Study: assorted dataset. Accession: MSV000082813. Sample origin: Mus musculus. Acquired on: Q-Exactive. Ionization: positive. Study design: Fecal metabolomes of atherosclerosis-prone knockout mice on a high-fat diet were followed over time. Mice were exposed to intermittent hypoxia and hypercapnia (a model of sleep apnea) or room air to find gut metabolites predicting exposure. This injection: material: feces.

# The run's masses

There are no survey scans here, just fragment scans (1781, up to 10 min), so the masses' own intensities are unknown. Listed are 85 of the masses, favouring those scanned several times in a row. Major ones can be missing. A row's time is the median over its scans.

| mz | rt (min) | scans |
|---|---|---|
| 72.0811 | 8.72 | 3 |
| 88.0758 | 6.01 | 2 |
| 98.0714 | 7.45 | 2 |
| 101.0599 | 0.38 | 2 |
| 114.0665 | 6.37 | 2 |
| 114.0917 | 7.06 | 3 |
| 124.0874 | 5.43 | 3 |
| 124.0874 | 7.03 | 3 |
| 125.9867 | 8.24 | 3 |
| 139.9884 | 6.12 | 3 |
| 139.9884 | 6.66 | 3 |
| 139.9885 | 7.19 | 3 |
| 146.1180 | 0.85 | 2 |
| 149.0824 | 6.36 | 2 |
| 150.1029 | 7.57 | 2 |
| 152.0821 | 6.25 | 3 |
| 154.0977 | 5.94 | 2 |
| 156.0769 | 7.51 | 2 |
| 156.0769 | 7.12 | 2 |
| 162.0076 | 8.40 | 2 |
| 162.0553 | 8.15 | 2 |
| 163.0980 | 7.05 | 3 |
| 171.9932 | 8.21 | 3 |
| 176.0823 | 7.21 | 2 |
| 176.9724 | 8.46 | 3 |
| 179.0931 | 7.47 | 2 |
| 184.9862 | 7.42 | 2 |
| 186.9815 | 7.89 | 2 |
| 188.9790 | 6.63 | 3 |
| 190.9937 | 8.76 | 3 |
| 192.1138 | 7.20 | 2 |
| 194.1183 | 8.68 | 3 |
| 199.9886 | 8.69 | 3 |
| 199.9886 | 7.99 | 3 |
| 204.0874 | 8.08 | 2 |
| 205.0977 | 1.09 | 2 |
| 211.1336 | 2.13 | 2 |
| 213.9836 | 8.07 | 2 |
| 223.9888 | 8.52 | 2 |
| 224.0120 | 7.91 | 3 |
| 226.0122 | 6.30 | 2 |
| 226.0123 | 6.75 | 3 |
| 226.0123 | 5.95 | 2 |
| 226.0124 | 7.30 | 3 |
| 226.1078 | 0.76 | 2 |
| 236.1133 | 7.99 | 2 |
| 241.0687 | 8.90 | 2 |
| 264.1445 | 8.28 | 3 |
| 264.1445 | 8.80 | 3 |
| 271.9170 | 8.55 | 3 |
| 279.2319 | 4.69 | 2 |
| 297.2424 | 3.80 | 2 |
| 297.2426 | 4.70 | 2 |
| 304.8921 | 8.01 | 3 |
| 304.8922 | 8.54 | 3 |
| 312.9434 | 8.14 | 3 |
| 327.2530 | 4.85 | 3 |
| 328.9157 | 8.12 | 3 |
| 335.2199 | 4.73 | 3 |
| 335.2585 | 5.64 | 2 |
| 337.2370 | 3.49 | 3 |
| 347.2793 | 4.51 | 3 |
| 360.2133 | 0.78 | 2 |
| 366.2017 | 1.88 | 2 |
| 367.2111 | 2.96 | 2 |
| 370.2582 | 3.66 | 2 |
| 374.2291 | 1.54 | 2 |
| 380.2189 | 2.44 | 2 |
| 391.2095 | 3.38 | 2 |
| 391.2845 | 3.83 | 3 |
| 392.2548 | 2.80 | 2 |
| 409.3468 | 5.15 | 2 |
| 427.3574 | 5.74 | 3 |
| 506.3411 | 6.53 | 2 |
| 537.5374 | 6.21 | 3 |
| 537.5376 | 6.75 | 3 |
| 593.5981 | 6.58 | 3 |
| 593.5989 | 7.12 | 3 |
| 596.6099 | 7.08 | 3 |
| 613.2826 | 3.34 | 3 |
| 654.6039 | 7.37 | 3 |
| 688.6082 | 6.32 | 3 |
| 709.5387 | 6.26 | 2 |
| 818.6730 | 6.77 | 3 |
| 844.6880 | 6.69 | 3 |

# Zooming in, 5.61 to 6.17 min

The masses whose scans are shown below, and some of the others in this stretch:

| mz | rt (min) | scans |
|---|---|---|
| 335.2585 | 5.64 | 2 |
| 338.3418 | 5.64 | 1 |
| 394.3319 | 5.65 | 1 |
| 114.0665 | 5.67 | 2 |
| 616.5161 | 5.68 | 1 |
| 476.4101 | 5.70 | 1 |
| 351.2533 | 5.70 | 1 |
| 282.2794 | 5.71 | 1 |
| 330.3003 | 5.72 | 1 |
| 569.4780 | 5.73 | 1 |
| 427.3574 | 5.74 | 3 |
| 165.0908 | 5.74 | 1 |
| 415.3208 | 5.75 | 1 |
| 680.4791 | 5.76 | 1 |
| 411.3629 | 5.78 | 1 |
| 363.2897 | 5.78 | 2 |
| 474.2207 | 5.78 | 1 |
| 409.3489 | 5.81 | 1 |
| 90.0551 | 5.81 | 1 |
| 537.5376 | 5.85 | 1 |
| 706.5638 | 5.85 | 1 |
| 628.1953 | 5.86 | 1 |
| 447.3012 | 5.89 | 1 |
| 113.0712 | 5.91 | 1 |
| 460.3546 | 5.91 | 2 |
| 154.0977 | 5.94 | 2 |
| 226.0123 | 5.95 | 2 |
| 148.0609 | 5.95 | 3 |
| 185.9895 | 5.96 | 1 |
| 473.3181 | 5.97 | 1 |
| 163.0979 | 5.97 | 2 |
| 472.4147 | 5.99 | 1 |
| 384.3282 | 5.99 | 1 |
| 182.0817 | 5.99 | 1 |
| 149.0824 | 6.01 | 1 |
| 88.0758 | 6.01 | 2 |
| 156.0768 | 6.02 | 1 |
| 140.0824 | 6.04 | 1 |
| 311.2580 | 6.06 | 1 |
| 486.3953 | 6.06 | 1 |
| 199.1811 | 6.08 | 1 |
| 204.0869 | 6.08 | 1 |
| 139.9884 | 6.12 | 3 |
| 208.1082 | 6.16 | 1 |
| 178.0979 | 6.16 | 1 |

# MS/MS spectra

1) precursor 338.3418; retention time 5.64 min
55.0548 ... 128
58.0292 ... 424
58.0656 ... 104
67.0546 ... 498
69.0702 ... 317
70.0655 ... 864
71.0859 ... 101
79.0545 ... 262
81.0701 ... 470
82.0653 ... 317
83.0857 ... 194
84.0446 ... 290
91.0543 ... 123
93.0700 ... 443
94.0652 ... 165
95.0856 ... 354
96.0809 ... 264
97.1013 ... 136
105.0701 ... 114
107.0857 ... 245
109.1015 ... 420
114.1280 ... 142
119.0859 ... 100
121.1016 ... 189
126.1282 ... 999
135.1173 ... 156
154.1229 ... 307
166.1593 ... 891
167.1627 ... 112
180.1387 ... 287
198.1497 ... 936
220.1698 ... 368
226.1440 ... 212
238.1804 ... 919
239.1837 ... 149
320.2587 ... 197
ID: Ion C22H44NO+, likely [M+H]+ of C22H43NO; structure open. Estimated probability 0.76.
Assigned peaks:
55.0548 = C4H7+
58.0292 = C2H4NO+
58.0656 = C3H8N+
67.0546 = C5H7+
69.0702 = C5H9+
70.0655 = C4H8N+
71.0859 = C5H11+
79.0545 = C6H7+
81.0701 = C6H9+
82.0653 = C5H8N+
83.0857 = C6H11+
84.0446 = C4H6NO+
91.0543 = C7H7+
93.0700 = C7H9+
94.0652 = C6H8N+
95.0856 = C7H11+
96.0809 = C6H10N+
97.1013 = C7H13+
105.0701 = C8H9+
107.0857 = C8H11+
109.1015 = C8H13+
114.1280 = C7H16N+
119.0859 = C9H11+
126.1282 = C8H16N+
135.1173 = C10H15+
154.1229 = C9H16NO+
166.1593 = C11H20N+

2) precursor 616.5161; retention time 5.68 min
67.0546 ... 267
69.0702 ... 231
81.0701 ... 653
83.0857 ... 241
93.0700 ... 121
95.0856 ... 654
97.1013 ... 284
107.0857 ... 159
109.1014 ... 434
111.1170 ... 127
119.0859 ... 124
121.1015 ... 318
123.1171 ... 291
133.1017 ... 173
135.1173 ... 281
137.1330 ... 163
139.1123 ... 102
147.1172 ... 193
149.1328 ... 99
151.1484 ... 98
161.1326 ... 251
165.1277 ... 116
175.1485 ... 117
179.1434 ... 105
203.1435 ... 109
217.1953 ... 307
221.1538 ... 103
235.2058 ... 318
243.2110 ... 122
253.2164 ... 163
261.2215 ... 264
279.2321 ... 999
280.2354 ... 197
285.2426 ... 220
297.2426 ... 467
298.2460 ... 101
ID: Ion C35H70NO7+, likely [M+NH4]+ of C35H66O7; structure open. Estimated probability 0.98. Class: Fatty Acyls.
Assigned peaks:
67.0546 = C5H7+
69.0702 = C5H9+
81.0701 = C6H9+
83.0857 = C6H11+
93.0700 = C7H9+
95.0856 = C7H11+
97.1013 = C7H13+
107.0857 = C8H11+
109.1014 = C8H13+
111.1170 = C8H15+
119.0859 = C9H11+
123.1171 = C9H15+
133.1017 = C10H13+
135.1173 = C10H15+
137.1330 = C10H17+
139.1123 = C9H15O+
147.1172 = C11H15+
149.1328 = C11H17+
151.1484 = C11H19+
161.1326 = C12H17+
165.1277 = C11H17O+
175.1485 = C13H19+
179.1434 = C12H19O+
203.1435 = C14H19O+
217.1953 = C16H25+
221.1538 = C14H21O2+
235.2058 = C16H27O+
243.2110 = C18H27+
253.2164 = C16H29O2+
261.2215 = C18H29O+
279.2321 = C18H31O2+
285.2426 = C17H33O3+
297.2426 = C18H33O3+

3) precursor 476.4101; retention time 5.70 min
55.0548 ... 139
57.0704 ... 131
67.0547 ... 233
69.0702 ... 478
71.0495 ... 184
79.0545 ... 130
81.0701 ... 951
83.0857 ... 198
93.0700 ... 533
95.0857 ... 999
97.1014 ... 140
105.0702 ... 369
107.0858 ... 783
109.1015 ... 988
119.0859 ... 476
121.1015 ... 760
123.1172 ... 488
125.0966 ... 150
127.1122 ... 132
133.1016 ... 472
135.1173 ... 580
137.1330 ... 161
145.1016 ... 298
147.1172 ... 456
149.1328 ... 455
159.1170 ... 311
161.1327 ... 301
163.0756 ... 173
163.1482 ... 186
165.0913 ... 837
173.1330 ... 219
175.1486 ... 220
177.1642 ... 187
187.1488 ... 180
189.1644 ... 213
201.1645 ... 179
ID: Ion C30H54NO3+, likely [M+NH4]+ of C30H50O3; structure open. Estimated probability 0.95. Class: Prenol lipids.
Assigned peaks:
55.0548 = C4H7+
57.0704 = C4H9+
67.0547 = C5H7+
69.0702 = C5H9+
71.0495 = C4H7O+
79.0545 = C6H7+
81.0701 = C6H9+
83.0857 = C6H11+
93.0700 = C7H9+
95.0857 = C7H11+
97.1014 = C7H13+
105.0702 = C8H9+
107.0858 = C8H11+
109.1015 = C8H13+
119.0859 = C9H11+
123.1172 = C9H15+
125.0966 = C8H13O+
127.1122 = C8H15O+
133.1016 = C10H13+
135.1173 = C10H15+
137.1330 = C10H17+
145.1016 = C11H13+
147.1172 = C11H15+
149.1328 = C11H17+
159.1170 = C12H15+
161.1327 = C12H17+
163.0756 = C10H11O2+
163.1482 = C12H19+
165.0913 = C10H13O2+
173.1330 = C13H17+
175.1486 = C13H19+
177.1642 = C13H21+
187.1488 = C14H19+
189.1644 = C14H21+
201.1645 = C15H21+

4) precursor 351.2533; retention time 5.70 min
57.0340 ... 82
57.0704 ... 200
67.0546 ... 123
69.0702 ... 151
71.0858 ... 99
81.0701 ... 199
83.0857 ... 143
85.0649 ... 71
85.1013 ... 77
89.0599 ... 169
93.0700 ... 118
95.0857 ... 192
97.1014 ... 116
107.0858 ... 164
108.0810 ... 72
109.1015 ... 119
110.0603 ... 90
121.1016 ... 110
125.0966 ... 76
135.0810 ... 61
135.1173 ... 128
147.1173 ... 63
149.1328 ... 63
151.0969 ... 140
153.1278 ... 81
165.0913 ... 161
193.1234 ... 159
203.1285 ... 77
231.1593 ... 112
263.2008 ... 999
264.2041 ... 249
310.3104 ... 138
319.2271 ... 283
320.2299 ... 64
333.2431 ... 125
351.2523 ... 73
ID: Composition C21H35O4+; not identified further. Estimated probability 1.00.
Assigned peaks:
57.0340 = C3H5O+
57.0704 = C4H9+
67.0546 = C5H7+
69.0702 = C5H9+
71.0858 = C5H11+
81.0701 = C6H9+
83.0857 = C6H11+
85.0649 = C5H9O+
85.1013 = C6H13+
93.0700 = C7H9+
95.0857 = C7H11+
97.1014 = C7H13+
107.0858 = C8H11+
109.1015 = C8H13+
125.0966 = C8H13O+
135.0810 = C9H11O+
135.1173 = C10H15+
147.1173 = C11H15+
149.1328 = C11H17+
151.0969 = C6H15O4+
153.1278 = C10H17O+
165.0913 = C10H13O2+
193.1234 = C12H17O2+
203.1285 = C10H19O4+
231.1593 = C12H23O4+
263.2008 = C17H27O2+ loss of C4H8O2
319.2271 = C20H31O3+ loss of CH4O
333.2431 = C21H33O3+ loss of H2O
351.2523 = C21H35O4+ precursor

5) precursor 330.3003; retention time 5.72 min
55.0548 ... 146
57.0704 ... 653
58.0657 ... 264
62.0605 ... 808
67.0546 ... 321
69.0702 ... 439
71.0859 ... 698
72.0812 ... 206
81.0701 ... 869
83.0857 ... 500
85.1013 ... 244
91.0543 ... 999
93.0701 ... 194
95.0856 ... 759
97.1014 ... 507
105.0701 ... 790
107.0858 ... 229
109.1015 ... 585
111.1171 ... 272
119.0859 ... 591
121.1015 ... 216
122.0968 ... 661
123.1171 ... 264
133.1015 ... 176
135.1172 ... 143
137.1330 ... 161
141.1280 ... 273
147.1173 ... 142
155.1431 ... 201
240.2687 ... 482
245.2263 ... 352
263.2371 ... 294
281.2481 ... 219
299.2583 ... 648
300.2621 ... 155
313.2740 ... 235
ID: Composition C19H40NO3+; not identified further. Estimated probability 0.98.
Assigned peaks:
55.0548 = C4H7+
57.0704 = C4H9+
58.0657 = C3H8N+
62.0605 = C2H8NO+
67.0546 = C5H7+
69.0702 = C5H9+
71.0859 = C5H11+
72.0812 = C4H10N+
81.0701 = C6H9+
83.0857 = C6H11+
85.1013 = C6H13+
91.0543 = C7H7+
93.0701 = C7H9+
95.0856 = C7H11+
97.1014 = C7H13+
105.0701 = C8H9+
107.0858 = C8H11+
109.1015 = C8H13+
111.1171 = C8H15+
119.0859 = C9H11+
122.0968 = C8H12N+
123.1171 = C9H15+
133.1015 = C10H13+
135.1172 = C10H15+
137.1330 = C10H17+
141.1280 = C9H17O+
147.1173 = C11H15+
155.1431 = C10H19O+
240.2687 = C16H34N+ loss of C3H6O3
245.2263 = C18H29+
263.2371 = C18H31O+
281.2481 = C18H33O2+
299.2583 = C18H35O3+ loss of CH5N
313.2740 = C19H37O3+ loss of NH3

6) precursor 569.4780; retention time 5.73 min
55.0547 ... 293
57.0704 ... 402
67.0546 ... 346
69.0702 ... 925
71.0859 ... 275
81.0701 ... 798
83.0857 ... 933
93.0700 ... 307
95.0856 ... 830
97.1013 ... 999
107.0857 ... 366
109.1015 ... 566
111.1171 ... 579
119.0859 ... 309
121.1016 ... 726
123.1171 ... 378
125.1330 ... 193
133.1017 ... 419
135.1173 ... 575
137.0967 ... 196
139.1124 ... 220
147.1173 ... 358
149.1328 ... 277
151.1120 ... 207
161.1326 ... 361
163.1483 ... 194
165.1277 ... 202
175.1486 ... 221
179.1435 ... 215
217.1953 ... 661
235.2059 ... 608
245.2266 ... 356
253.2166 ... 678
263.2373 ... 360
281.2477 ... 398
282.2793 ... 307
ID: Best ion formula, uncertain: C34H65O6+. Estimated probability 0.85.
Assigned peaks:
55.0547 = C4H7+
57.0704 = C4H9+
67.0546 = C5H7+
69.0702 = C5H9+
71.0859 = C5H11+
81.0701 = C6H9+
83.0857 = C6H11+
93.0700 = C7H9+
95.0856 = C7H11+
97.1013 = C7H13+
107.0857 = C8H11+
109.1015 = C8H13+
111.1171 = C8H15+
119.0859 = C9H11+
123.1171 = C9H15+
125.1330 = C9H17+
133.1017 = C10H13+
135.1173 = C10H15+
137.0967 = C9H13O+
139.1124 = C9H15O+
147.1173 = C11H15+
149.1328 = C11H17+
151.1120 = C10H15O+
161.1326 = C12H17+
163.1483 = C12H19+
165.1277 = C11H17O+
175.1486 = C13H19+
179.1435 = C12H19O+
217.1953 = C16H25+
235.2059 = C16H27O+
245.2266 = C18H29+
253.2166 = C16H29O2+
263.2373 = C18H31O+
281.2477 = C18H33O2+

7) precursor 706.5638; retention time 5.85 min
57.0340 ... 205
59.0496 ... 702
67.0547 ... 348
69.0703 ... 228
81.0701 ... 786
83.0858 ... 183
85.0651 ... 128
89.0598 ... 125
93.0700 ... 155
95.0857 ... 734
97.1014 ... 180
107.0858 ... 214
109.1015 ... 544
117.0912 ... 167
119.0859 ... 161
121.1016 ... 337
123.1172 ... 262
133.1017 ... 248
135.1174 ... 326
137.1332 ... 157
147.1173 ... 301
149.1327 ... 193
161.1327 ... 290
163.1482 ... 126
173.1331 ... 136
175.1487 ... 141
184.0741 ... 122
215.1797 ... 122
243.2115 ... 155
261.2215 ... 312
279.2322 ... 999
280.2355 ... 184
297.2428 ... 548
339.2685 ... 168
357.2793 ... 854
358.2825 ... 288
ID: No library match. Tentative formulas, best first: C42H76NO7+ 0.35. Small ions: 173.1331 C13H17+, 163.1482 C12H19+, 161.1327 C12H17+, 149.1327 C11H17+, 147.1173 C11H15+, 137.1332 C10H17+, 135.1174 C10H15+, 133.1017 C10H13+, 123.1172 C9H15+, 119.0859 C9H11+, 117.0912 C6H13O2+, 109.1015 C8H13+, 107.0858 C8H11+, 97.1014 C7H13+, 95.0857 C7H11+, 93.0700 C7H9+, 89.0598 C4H9O2+, 85.0651 C5H9O+, 83.0858 C6H11+, 81.0701 C6H9+, 69.0703 C5H9+, 67.0547 C5H7+, 59.0496 C3H7O+, 57.0340 C3H5O+.

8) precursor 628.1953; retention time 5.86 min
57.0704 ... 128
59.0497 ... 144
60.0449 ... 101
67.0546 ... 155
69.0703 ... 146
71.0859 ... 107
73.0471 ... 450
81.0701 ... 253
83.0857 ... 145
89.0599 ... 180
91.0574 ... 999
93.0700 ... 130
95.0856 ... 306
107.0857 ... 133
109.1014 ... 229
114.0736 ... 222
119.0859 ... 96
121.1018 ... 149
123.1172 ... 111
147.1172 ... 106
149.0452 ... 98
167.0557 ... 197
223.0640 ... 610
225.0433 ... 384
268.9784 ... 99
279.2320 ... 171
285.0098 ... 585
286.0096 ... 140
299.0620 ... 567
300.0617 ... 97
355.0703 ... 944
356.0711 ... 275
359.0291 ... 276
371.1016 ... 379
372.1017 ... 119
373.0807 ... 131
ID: Reads as siloxane background ion. Estimated probability 0.95.

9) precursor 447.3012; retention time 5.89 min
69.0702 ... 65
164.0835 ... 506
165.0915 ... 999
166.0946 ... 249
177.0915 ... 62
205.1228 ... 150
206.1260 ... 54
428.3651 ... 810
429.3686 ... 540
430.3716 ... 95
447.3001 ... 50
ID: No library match. No formula scored well. Small ions: 165.0915 C10H13O2+, 69.0702 C5H9+.

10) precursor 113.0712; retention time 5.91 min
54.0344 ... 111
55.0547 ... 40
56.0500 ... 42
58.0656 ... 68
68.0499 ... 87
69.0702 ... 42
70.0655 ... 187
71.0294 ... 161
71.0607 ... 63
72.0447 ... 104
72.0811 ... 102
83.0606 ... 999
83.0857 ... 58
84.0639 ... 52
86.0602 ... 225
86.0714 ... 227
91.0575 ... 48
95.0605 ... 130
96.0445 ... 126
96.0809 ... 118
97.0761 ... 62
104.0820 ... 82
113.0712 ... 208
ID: Ion C5H9N2O+, likely [M+H]+ of C5H8N2O; structure open. Estimated probability 0.74.
Assigned peaks:
54.0344 = C3H4N+ loss of C2H5NO
55.0547 = C4H7+ loss of CH2N2O
56.0500 = C3H6N+ loss of C2H3NO
58.0656 = C3H8N+ loss of C2HNO
68.0499 = C4H6N+ loss of CH3NO
70.0655 = C4H8N+ loss of HNCO
71.0607 = C3H7N2+ loss of C2H2O
72.0447 = C3H6NO+ loss of C2H3N
83.0606 = C4H7N2+ loss of CH2O
86.0602 = C4H8NO+ loss of HCN
95.0605 = C5H7N2+ loss of H2O
96.0445 = C5H6NO+ loss of NH3
113.0712 = C5H9N2O+ precursor

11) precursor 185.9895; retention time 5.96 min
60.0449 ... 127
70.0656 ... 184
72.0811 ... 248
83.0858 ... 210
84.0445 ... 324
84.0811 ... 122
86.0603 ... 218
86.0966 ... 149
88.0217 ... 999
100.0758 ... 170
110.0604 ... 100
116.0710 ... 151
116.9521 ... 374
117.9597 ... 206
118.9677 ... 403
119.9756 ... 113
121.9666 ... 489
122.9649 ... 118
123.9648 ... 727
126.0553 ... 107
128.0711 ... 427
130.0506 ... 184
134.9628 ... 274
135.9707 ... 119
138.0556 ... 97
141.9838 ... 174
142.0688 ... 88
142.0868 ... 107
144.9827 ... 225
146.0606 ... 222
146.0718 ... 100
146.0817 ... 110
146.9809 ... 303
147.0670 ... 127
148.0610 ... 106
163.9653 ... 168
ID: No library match. No formula scored well.

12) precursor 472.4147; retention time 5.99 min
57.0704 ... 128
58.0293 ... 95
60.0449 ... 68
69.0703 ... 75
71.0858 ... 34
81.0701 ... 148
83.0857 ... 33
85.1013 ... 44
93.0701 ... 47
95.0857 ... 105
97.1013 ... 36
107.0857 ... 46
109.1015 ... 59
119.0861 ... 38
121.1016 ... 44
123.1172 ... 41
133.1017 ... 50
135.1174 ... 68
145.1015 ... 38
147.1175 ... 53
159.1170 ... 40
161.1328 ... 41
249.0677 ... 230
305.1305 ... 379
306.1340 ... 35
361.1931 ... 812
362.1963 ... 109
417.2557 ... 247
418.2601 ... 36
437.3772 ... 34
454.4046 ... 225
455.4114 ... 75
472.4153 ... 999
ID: Best ion formula, uncertain: C31H54NO2+. This scan alone may not settle the call.

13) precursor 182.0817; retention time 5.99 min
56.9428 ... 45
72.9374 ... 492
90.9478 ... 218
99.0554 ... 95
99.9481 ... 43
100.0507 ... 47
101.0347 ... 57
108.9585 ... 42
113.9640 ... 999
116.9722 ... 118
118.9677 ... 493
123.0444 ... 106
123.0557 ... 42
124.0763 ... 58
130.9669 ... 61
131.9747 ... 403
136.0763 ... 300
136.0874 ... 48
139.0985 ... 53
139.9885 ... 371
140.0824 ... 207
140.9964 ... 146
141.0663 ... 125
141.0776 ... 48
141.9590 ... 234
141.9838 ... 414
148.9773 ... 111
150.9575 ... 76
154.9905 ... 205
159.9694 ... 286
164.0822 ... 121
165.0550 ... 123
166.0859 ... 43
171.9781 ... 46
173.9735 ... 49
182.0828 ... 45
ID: Best ion formula, uncertain: C9H12NO3+. The call may need more than this one scan. Some main peaks are unassigned, so the spectrum may be mixed.

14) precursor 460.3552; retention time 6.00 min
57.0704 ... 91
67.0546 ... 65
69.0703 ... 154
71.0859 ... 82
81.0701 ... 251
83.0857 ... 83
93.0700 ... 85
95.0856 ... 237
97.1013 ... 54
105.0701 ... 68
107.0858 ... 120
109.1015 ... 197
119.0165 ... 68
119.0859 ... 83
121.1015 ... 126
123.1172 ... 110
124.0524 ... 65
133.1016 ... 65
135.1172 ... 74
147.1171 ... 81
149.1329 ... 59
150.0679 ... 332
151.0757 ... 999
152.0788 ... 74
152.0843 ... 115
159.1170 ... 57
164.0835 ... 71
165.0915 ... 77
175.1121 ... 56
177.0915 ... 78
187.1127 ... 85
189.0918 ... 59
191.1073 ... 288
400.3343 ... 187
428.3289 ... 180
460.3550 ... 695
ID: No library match. Tentative formulas, best first: C25H51NO4P+ 0.84. If C25H51NO4P+: fragments: 428.3289 C24H47NO3P+, 187.1127 C13H15O+, 175.1121 C12H15O+, 159.1170 C12H15+, 149.1329 C11H17+, 147.1171 C11H15+, 135.1172 C10H15+, 133.1016 C10H13+, 123.1172 C9H15+, 119.0859 C9H11+, 109.1015 C8H13+, 107.0858 C8H11+, 105.0701 C8H9+, 97.1013 C7H13+, 95.0856 C7H11+, 93.0700 C7H9+, 83.0857 C6H11+, 81.0701 C6H9+, 71.0859 C5H11+, 69.0703 C5H9+, 67.0546 C5H7+, 57.0704 C4H9+. Mass differences fit CH4O to 428.3289, C2H4O2 to 400.3343.

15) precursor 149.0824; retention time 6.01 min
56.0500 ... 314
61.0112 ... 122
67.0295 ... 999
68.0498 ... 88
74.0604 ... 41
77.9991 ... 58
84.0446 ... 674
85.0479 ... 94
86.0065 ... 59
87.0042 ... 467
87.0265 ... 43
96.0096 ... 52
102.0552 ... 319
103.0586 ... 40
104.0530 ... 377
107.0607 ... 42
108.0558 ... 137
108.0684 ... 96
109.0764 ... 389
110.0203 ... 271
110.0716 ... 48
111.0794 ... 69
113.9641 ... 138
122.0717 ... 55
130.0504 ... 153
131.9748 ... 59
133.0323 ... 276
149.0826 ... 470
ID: Composition C7H9N4+; not identified further. This scan alone may not settle the call.

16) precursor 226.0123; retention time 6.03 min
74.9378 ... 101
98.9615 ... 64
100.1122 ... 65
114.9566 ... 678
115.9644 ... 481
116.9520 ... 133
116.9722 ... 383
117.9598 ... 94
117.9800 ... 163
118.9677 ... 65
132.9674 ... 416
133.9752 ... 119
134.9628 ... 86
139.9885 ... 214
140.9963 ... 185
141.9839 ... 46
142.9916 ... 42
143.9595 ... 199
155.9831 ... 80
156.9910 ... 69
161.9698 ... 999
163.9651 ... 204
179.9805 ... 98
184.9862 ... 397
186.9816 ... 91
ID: Reads as inorganic or metal-containing ion. Estimated probability 0.80.

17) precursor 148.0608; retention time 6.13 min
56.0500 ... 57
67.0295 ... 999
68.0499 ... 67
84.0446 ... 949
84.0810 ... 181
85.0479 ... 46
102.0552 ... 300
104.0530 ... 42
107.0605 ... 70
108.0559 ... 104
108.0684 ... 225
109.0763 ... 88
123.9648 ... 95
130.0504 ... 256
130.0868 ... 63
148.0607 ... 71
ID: Composition C5H10NO4+; not identified further.

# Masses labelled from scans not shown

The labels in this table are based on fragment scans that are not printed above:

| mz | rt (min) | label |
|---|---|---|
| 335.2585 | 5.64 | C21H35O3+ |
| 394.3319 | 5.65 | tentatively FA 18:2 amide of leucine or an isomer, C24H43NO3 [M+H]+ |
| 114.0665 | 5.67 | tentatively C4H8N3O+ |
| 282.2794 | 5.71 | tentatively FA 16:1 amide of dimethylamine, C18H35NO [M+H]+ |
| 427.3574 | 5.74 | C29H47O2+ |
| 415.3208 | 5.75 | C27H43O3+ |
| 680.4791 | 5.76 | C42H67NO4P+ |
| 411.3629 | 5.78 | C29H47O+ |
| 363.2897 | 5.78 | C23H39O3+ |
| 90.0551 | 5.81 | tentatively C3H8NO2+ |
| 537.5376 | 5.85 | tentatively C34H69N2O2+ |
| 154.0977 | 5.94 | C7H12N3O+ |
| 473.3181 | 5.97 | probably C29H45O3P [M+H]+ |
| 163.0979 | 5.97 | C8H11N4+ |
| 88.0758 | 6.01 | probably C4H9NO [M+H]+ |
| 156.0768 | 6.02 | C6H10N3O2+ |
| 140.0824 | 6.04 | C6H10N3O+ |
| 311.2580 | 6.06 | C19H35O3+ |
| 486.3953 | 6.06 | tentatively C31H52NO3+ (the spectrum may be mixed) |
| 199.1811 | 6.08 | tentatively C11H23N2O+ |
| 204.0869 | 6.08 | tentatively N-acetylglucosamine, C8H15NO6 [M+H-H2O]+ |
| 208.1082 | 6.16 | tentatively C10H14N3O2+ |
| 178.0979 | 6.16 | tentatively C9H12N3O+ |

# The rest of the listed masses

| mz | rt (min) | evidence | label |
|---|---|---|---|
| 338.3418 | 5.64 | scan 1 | probably C22H43NO [M+H]+ |
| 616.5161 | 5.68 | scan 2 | probably C35H66O7 [M+NH4]+ |
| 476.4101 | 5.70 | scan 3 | probably C30H50O3 [M+NH4]+ |
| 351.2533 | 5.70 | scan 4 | C21H35O4+ |
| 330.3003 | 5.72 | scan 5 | C19H40NO3+ |
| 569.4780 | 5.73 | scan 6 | tentatively C34H65O6+ |
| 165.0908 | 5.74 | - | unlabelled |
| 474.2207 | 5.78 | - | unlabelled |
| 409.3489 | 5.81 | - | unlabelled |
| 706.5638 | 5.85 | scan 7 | unlabelled |
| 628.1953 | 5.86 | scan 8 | probably a siloxane background ion |
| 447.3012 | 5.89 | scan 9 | unlabelled |
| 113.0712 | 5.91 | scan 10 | probably C5H8N2O [M+H]+ |
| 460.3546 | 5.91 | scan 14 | unlabelled |
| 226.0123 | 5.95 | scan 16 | probably an inorganic or metal-containing ion |
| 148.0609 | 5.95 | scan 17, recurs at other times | probably C5H10NO4+ (perhaps background, or a peak's tail) |
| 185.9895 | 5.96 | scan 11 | unlabelled |
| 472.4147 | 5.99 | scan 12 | tentatively C31H54NO2+ |
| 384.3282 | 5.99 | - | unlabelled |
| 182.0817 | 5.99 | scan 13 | tentatively C9H12NO3+ (the spectrum may be mixed) |
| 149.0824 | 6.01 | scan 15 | probably C7H9N4+ |
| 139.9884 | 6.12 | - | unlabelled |